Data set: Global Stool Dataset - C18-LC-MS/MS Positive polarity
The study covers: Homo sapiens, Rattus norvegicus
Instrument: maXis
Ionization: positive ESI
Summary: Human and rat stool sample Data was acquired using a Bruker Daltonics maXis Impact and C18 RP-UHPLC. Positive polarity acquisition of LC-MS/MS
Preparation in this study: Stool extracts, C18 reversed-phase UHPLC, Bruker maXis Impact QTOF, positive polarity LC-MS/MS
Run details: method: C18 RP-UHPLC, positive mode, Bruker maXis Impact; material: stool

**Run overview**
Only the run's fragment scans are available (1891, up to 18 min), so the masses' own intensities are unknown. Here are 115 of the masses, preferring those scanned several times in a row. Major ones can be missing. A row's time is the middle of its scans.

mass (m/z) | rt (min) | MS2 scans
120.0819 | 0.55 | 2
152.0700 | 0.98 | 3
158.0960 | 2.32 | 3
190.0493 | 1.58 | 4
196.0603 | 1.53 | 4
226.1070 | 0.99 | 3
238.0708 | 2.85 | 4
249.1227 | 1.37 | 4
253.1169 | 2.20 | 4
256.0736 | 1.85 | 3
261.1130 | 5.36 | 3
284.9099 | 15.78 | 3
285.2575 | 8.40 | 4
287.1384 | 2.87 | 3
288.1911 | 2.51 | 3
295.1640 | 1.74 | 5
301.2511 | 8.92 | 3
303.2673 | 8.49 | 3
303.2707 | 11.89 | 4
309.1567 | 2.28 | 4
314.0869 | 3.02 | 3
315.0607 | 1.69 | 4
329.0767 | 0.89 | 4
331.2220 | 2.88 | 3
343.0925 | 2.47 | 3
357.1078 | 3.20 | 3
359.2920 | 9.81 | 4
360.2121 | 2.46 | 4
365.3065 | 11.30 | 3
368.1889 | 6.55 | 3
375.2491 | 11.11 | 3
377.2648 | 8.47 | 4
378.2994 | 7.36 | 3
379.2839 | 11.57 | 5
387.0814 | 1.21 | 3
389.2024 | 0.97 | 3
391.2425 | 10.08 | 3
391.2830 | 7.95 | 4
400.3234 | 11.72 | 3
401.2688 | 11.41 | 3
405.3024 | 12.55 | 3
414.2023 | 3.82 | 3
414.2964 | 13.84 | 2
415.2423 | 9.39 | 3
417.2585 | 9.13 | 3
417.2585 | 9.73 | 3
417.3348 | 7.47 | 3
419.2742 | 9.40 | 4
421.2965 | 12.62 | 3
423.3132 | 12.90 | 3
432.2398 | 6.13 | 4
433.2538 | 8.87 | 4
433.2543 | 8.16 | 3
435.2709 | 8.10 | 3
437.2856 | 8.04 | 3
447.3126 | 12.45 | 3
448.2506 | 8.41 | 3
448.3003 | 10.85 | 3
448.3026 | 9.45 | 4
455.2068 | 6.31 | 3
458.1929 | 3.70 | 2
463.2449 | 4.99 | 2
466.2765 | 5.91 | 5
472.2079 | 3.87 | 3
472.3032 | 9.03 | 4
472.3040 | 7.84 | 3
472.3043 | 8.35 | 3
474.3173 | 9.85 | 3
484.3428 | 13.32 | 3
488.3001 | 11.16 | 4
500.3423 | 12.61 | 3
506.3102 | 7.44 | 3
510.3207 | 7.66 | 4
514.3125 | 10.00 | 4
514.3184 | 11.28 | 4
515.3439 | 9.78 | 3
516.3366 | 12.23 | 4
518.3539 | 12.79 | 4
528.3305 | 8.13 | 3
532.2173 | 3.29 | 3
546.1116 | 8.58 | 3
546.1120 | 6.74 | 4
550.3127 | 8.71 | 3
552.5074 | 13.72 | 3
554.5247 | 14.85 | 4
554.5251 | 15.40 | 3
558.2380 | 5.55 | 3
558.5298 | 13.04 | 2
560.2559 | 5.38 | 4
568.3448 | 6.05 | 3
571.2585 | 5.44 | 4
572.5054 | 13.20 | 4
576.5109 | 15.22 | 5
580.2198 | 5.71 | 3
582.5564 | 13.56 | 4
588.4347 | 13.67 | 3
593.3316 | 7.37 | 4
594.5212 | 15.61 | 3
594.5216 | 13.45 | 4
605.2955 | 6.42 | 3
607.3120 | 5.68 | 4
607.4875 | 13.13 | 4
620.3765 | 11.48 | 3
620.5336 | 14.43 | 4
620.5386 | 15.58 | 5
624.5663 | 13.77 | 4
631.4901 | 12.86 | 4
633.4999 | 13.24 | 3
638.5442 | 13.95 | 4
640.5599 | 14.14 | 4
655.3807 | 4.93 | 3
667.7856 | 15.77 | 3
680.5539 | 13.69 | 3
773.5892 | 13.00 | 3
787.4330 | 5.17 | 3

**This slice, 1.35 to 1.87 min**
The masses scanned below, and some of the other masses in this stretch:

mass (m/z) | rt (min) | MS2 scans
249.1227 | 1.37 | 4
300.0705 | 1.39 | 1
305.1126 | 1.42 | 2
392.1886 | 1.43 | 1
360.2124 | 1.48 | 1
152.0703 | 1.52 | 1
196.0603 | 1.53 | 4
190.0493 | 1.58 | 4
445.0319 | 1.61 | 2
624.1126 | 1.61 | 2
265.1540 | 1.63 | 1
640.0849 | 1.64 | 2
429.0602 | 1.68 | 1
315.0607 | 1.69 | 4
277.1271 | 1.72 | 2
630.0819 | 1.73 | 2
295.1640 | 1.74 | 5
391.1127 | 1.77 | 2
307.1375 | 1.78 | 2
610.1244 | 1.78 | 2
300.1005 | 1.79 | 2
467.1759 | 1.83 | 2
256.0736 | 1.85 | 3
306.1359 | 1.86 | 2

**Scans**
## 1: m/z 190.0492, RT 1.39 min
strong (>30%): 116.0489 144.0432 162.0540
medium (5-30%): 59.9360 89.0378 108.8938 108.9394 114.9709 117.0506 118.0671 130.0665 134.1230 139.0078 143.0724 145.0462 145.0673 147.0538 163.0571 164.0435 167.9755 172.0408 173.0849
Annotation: Ion C10H8NO3+, likely [M+H]+ of C10H7NO3; structure open. This scan alone may not settle the call.
Candidates for C10H7NO3 [M+H]+, with the chance of each:
  Kynurenic acid, O=C(O)c1cc(=O)c2ccccc2[nH]1, p=0.25
  8-hydroxy-2-quinolinecarboxylic acid, O=C(O)c1ccc2cccc(O)c2n1, p=0.03
  not listed, p=0.72
Peaks:
  m/z 162.0540 C9H8NO2+ loss of CO
  m/z 144.0432 C9H6NO+ loss of CH2O2
  m/z 116.0489 C8H6N+ loss of C2H2O3
  m/z 89.0378 C7H5+ loss of C3H3NO3

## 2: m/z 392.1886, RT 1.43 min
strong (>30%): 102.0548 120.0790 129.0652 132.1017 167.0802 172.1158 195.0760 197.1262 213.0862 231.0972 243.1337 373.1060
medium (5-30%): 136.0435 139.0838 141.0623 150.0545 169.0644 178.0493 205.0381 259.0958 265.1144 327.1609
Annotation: Fragments with one fitting formula: 132.1017 C6H14NO2+, 129.0652 C5H9N2O2+, 102.0548 C4H8NO2+.

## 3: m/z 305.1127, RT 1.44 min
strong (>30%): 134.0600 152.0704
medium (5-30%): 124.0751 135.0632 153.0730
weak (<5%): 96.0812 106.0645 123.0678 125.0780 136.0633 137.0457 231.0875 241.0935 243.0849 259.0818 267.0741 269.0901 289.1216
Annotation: Ion C15H17N2O5+, likely [M+H]+ of C15H16N2O5; structure open. Likely class: Pyridines and derivatives.
Peaks:
  m/z 152.0704 C8H10NO2+ loss of C7H7NO3
  m/z 134.0600 C8H8NO+ loss of C7H9NO4
  m/z 124.0751 C7H10NO+ loss of C8H7NO4

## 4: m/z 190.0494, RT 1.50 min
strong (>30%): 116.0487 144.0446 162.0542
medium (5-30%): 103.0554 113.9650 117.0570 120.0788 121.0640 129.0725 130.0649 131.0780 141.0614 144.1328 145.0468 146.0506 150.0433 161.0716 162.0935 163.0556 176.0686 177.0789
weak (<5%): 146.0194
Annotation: [M+H]+ of C10H7NO3, probably Kynurenic acid, O=C(O)c1cc(=O)c2ccccc2[nH]1. Likely class: Quinolines and derivatives. This scan alone may not settle the call.
Candidates for C10H7NO3 [M+H]+, with the chance of each:
  Kynurenic acid, O=C(O)c1cc(=O)c2ccccc2[nH]1, p=0.83
  not listed, p=0.17
Peaks:
  m/z 162.0542 C9H8NO2+ loss of CO
  m/z 144.0446 C9H6NO+ loss of CH2O2
  m/z 116.0487 C8H6N+ loss of C2H2O3

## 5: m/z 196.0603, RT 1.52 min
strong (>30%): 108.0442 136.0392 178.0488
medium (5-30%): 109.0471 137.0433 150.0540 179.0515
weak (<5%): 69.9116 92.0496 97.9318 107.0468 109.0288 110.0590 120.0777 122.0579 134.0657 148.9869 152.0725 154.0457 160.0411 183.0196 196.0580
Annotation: C9H9NO4, [M+H]+: N-Acetyl Mesalazine or an isomer (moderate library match). CC(=O)Nc1ccc(O)c(C(=O)O)c1.
Peaks:
  m/z 196.0580 C9H10NO4+ (precursor)
  m/z 178.0488 C9H8NO3+ loss of H2O
  m/z 150.0540 C8H8NO2+ loss of CH2O2
  m/z 136.0392 C7H6NO2+ loss of C2H4O2
  m/z 110.0590 C6H8NO+ loss of C3H2O3
  m/z 108.0442 C6H6NO+ loss of C3H4O3

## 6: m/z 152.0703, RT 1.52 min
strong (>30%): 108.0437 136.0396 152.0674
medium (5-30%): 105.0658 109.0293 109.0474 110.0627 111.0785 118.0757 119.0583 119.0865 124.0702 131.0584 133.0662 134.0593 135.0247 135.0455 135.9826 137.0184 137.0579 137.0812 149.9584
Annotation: Ion C8H10NO2+, likely [M+H]+ of C8H9NO2; structure open.
Peaks:
  m/z 136.0396 C7H6NO2+ loss of CH4
  m/z 134.0593 C8H8NO+ loss of H2O
  m/z 108.0437 C6H6NO+ loss of C2H4O

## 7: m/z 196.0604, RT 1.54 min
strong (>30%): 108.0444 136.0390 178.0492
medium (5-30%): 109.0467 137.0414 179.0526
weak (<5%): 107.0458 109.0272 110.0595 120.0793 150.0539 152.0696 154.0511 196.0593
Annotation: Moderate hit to N-Acetyl Mesalazine, C(C)(=O)Nc1ccc(O)c(C(=O)O)c1; C9H9NO4 as [M+H]+. The formula is firmer than the structure.
Peaks:
  m/z 196.0593 C9H10NO4+ (precursor)
  m/z 178.0492 C9H8NO3+ loss of H2O
  m/z 152.0696 C8H10NO2+ loss of CO2
  m/z 150.0539 C8H8NO2+ loss of CH2O2
  m/z 136.0390 C7H6NO2+ loss of C2H4O2
  m/z 110.0595 C6H8NO+ loss of C3H2O3
  m/z 108.0444 C6H6NO+ loss of C3H4O3

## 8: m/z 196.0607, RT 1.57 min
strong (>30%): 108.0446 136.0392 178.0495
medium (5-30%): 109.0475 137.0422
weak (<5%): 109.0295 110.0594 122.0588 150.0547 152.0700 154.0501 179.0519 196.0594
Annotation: C9H9NO4, seen as [M+H]+. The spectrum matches N-Acetyl Mesalazine, CC(=O)Nc1ccc(O)c(C(=O)O)c1 (MSI level 2).
Peaks:
  m/z 196.0594 C9H10NO4+ (precursor)
  m/z 178.0495 C9H8NO3+ loss of H2O
  m/z 154.0501 C7H8NO3+ loss of C2H2O
  m/z 152.0700 C8H10NO2+ loss of CO2
  m/z 150.0547 C8H8NO2+ loss of CH2O2
  m/z 136.0392 C7H6NO2+ loss of C2H4O2
  m/z 110.0594 C6H8NO+ loss of C3H2O3
  m/z 108.0446 C6H6NO+ loss of C3H4O3

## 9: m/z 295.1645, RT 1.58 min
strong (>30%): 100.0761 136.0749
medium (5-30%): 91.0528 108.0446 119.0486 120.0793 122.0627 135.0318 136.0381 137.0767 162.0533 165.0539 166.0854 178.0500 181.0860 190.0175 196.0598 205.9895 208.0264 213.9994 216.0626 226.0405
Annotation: Ion C15H23N2O4+, likely [M+H]+ of C15H22N2O4; structure open. Likely class: Carboxylic acids and derivatives.
Peaks:
  m/z 196.0598 C9H10NO4+ loss of C6H13N
  m/z 181.0860 C10H13O3+ loss of C5H10N2O
  m/z 178.0500 C9H8NO3+ loss of C6H15NO
  m/z 166.0854 C9H12NO2+ loss of C6H11NO2
  m/z 165.0539 C9H9O3+ loss of C6H14N2O
  m/z 162.0533 C9H8NO2+ loss of C6H15NO2
  m/z 136.0749 C8H10NO+ loss of C7H13NO3
  m/z 136.0381 C7H6NO2+ loss of C8H17NO2
  m/z 135.0318 C7H5NO2+•
  m/z 120.0793 C8H10N+ loss of C7H13NO4
  m/z 119.0486 C8H7O+ loss of C7H16N2O3
  m/z 108.0446 C6H6NO+ loss of C9H17NO3
  m/z 100.0761 C5H10NO+ loss of C10H13NO3
  m/z 91.0528 C7H7+

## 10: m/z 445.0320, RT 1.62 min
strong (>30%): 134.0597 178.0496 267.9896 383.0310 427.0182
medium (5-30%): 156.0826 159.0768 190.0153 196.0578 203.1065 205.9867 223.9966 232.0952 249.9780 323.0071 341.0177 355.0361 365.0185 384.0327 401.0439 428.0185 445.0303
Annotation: Unassigned.

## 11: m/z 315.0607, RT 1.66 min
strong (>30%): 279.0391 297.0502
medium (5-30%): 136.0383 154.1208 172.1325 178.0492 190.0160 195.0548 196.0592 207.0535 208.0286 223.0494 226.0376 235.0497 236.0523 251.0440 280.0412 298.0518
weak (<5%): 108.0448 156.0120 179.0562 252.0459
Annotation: Ion C15H11N2O6+, likely [M+H]+ of C15H10N2O6; structure open.
Peaks:
  m/z 297.0502 C15H9N2O5+ loss of H2O
  m/z 223.0494 C13H7N2O2+ loss of C2H4O4
  m/z 207.0535 C13H7N2O+ loss of C2H4O5
  m/z 195.0548 C12H7N2O+ loss of C3H4O5
  m/z 178.0492 C9H8NO3+ loss of C6H3NO3
  m/z 136.0383 C7H6NO2+ loss of C8H5NO4

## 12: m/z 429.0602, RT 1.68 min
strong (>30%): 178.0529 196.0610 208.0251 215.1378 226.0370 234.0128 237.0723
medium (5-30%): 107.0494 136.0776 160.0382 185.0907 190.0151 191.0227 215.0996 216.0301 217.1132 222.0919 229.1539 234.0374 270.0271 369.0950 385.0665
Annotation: Fragments with one fitting formula: 107.0494 C7H7O+.

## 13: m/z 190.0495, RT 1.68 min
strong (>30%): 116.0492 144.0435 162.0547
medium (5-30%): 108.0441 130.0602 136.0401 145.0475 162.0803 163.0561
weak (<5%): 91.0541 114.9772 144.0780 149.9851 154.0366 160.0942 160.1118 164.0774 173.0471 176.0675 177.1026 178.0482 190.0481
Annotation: [M+H]+ of C10H7NO3, probably Kynurenic acid, O=C(O)c1cc(=O)c2ccccc2[nH]1. Likely class: Quinolines and derivatives.
Candidates for C10H7NO3 [M+H]+, with the chance of each:
  Kynurenic acid, O=C(O)c1cc(=O)c2ccccc2[nH]1, p=0.76
  8-hydroxy-2-quinolinecarboxylic acid, O=C(O)c1ccc2cccc(O)c2n1, p=0.05
  not listed, p=0.19
Peaks:
  m/z 190.0481 C10H8NO3+ (precursor)
  m/z 162.0547 C9H8NO2+ loss of CO
  m/z 144.0435 C9H6NO+ loss of CH2O2
  m/z 116.0492 C8H6N+ loss of C2H2O3
  m/z 108.0441 C6H6NO+ loss of C4H2O2

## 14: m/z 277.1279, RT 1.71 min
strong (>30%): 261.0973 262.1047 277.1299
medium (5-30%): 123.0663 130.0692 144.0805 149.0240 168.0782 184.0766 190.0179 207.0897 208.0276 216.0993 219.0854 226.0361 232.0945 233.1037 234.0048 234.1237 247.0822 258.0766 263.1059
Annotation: Ion C13H17N4O3+, likely [M+H]+ of C13H16N4O3; structure open.
Candidates for C13H16N4O3 [M+H]+, with the chance of each:
  4-Desmethyltrimethoprim, COc1cc(Cc2cnc(N)nc2N)cc(OC)c1O, p=0.10
  3-Desmethyltrimethoprim, COc1cc(Cc2cnc(N)nc2N)cc(O)c1OC, p=0.07
  not listed, p=0.83
Peaks:
  m/z 277.1299 C13H17N4O3+ (precursor)
  m/z 262.1047 C12H14N4O3+•
  m/z 261.0973 C12H13N4O3+ loss of CH4
  m/z 247.0822 C11H11N4O3+ loss of C2H6
  m/z 234.1237 C12H16N3O2+ loss of HNCO
  m/z 219.0854 C10H11N4O2+ loss of C3H6O
  m/z 216.0993 C11H12N4O+•
  m/z 144.0805 C10H10N+ loss of C3H7N3O3
  m/z 123.0663 C5H7N4+ loss of C8H10O3

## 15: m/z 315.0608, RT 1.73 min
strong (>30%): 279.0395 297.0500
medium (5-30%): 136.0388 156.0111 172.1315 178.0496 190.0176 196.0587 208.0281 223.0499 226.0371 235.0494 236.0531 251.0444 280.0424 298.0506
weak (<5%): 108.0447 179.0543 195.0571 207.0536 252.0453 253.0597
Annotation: Ion C15H11N2O6+, likely [M+H]+ of C15H10N2O6; structure open.
Peaks:
  m/z 297.0500 C15H9N2O5+ loss of H2O
  m/z 253.0597 C14H9N2O3+ loss of CH2O3
  m/z 223.0499 C13H7N2O2+ loss of C2H4O4
  m/z 207.0536 C13H7N2O+ loss of C2H4O5
  m/z 178.0496 C9H8NO3+ loss of C6H3NO3
  m/z 136.0388 C7H6NO2+ loss of C8H5NO4
  m/z 108.0447 C6H6NO+

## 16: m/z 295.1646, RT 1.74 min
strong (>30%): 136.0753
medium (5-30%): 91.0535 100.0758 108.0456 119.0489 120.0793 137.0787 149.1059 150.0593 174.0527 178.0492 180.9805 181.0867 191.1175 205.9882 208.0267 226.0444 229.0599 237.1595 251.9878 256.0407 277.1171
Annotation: Tentatively Ile-Tyr, CCC(C)C(N)C(=O)NC(Cc1ccc(O)cc1)C(=O)O or a related isomer (C15H22N2O4, [M+H]+). Likely class: Carboxylic acids and derivatives.
Peaks:
  m/z 237.1595 C13H21N2O2+ loss of C2H2O2
  m/z 191.1175 C11H15N2O+ loss of C4H8O3
  m/z 181.0867 C13H11N+•
  m/z 178.0492 C9H8NO3+ loss of C6H15NO
  m/z 149.1059 C9H13N2+ loss of C6H10O4
  m/z 136.0753 C8H10NO+ loss of C7H13NO3
  m/z 120.0793 C8H10N+ loss of C7H13NO4
  m/z 119.0489 C8H7O+ loss of C7H16N2O3
  m/z 100.0758 C5H10NO+ loss of C10H13NO3
  m/z 91.0535 C7H7+

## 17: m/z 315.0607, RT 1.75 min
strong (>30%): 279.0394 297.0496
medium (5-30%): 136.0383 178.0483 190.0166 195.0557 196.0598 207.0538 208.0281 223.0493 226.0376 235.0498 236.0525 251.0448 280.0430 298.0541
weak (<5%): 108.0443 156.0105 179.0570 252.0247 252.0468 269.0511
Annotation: Ion C15H11N2O6+, likely [M+H]+ of C15H10N2O6; structure open.
Peaks:
  m/z 297.0496 C15H9N2O5+ loss of H2O
  m/z 223.0493 C13H7N2O2+ loss of C2H4O4
  m/z 207.0538 C13H7N2O+ loss of C2H4O5
  m/z 195.0557 C12H7N2O+ loss of C3H4O5
  m/z 178.0483 C9H8NO3+ loss of C6H3NO3
  m/z 136.0383 C7H6NO2+ loss of C8H5NO4
  m/z 108.0443 C6H6NO+

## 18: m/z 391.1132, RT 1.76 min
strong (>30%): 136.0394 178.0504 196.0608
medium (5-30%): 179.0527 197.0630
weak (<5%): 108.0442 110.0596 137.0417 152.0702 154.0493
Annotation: The ion is C18H19N2O8+.
Peaks:
  m/z 196.0608 C9H10NO4+ loss of C9H9NO4
  m/z 152.0702 C8H10NO2+
  m/z 136.0394 C7H6NO2+

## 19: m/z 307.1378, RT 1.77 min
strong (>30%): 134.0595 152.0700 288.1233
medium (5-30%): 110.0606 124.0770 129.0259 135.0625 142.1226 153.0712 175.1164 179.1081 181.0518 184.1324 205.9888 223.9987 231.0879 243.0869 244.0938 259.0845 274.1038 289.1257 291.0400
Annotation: Losses from the precursor: H2O to 289.1257. Fragments with one fitting formula: 142.1226 C8H16NO+, 110.0606 C6H8NO+.

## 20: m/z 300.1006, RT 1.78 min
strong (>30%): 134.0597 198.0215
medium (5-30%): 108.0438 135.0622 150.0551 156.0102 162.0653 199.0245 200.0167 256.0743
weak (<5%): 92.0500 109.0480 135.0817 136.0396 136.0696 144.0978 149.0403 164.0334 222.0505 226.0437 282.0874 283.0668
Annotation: Ion C12H18N3O4S+, likely [M+H]+ of C12H17N3O4S; structure open. Likely class: Benzene and substituted derivatives.
Peaks:
  m/z 256.0743 C10H14N3O3S+ loss of C2H4O
  m/z 200.0167 C11H6NOS+
  m/z 198.0215 C8H8NO3S+ loss of C4H10N2O
  m/z 162.0653 C8H8N3O+ loss of C4H10O3S
  m/z 156.0102 C6H6NO2S+ loss of C6H12N2O2
  m/z 150.0551 C8H8NO2+ loss of C4H10N2O2S
  m/z 136.0396 C7H6NO2+ loss of C5H12N2O2S
  m/z 134.0597 C8H8NO+ loss of C4H10N2O3S
  m/z 108.0438 C6H6NO+ loss of C6H12N2O3S
  m/z 92.0500 C6H6N+

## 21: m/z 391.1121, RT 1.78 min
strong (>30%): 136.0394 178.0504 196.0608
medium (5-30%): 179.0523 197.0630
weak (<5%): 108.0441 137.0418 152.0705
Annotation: The ion is C18H19N2O8+. Likely class: Benzene and substituted derivatives.
Peaks:
  m/z 196.0608 C9H10NO4+ loss of C9H9NO4
  m/z 152.0705 C8H10NO2+
  m/z 136.0394 C7H6NO2+

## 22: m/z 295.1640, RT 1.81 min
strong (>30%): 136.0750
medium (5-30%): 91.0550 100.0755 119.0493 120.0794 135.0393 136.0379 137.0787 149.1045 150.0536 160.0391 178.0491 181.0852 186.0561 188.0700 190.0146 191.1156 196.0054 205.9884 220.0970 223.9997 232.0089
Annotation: Tentatively H-Tyr-Leu-OH, CC(C)CC(NC(=O)C(N)Cc1ccc(O)cc1)C(=O)O or a related isomer (C15H22N2O4, [M+H]+). Likely class: Carboxylic acids and derivatives.
Peaks:
  m/z 220.0970 C12H14NO3+ loss of C3H9NO
  m/z 181.0852 C10H13O3+ loss of C5H10N2O
  m/z 178.0491 C9H8NO3+ loss of C6H15NO
  m/z 160.0391 C9H6NO2+
  m/z 150.0536 C8H8NO2+ loss of C7H15NO2
  m/z 136.0750 C8H10NO+ loss of C7H13NO3
  m/z 136.0379 C7H6NO2+ loss of C8H17NO2
  m/z 135.0393 C3H7N2O4+ loss of C12H16
  m/z 120.0794 C8H10N+ loss of C7H13NO4
  m/z 119.0493 C8H7O+ loss of C7H16N2O3
  m/z 100.0755 C5H10NO+ loss of C10H13NO3

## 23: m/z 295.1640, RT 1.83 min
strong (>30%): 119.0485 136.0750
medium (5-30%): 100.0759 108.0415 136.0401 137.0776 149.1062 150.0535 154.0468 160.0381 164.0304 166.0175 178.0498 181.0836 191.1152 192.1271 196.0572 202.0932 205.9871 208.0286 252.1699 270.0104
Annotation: Tentatively Ile-Tyr, CCC(C)C(N)C(=O)NC(Cc1ccc(O)cc1)C(=O)O or a related isomer (C15H22N2O4, [M+H]+). Likely class: Carboxylic acids and derivatives.
Peaks:
  m/z 178.0498 C9H8NO3+ loss of C6H15NO
  m/z 160.0381 C9H6NO2+
  m/z 150.0535 C8H8NO2+ loss of C7H15NO2
  m/z 149.1062 C9H13N2+ loss of C6H10O4
  m/z 136.0750 C8H10NO+ loss of C7H13NO3
  m/z 119.0485 C8H7O+ loss of C7H16N2O3
  m/z 100.0759 C5H10NO+ loss of C10H13NO3

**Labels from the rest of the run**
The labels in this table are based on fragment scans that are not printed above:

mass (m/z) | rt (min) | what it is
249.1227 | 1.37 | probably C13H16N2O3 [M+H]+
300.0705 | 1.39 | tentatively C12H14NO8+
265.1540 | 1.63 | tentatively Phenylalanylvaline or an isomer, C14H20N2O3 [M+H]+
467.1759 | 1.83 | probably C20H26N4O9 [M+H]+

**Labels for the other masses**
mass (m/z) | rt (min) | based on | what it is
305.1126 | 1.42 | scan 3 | probably C15H16N2O5 [M+H]+
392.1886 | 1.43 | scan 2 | unknown
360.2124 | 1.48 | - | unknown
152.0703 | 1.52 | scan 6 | probably C8H9NO2 [M+H]+
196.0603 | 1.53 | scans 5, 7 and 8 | putatively N-Acetyl Mesalazine, C9H9NO4 [M+H]+
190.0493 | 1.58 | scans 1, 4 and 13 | likely Kynurenic acid, C10H7NO3 [M+H]+
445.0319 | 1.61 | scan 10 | unknown
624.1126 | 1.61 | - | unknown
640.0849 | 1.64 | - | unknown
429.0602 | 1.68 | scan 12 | unknown
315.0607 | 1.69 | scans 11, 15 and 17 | probably C15H10N2O6 [M+H]+
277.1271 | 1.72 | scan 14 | probably C13H16N4O3 [M+H]+
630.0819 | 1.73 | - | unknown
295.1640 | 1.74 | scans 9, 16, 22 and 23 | tentatively Ile-Tyr or an isomer, C15H22N2O4 [M+H]+
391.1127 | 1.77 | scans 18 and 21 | C18H19N2O8+
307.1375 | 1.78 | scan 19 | unknown
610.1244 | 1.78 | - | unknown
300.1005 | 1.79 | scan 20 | probably C12H17N3O4S [M+H]+
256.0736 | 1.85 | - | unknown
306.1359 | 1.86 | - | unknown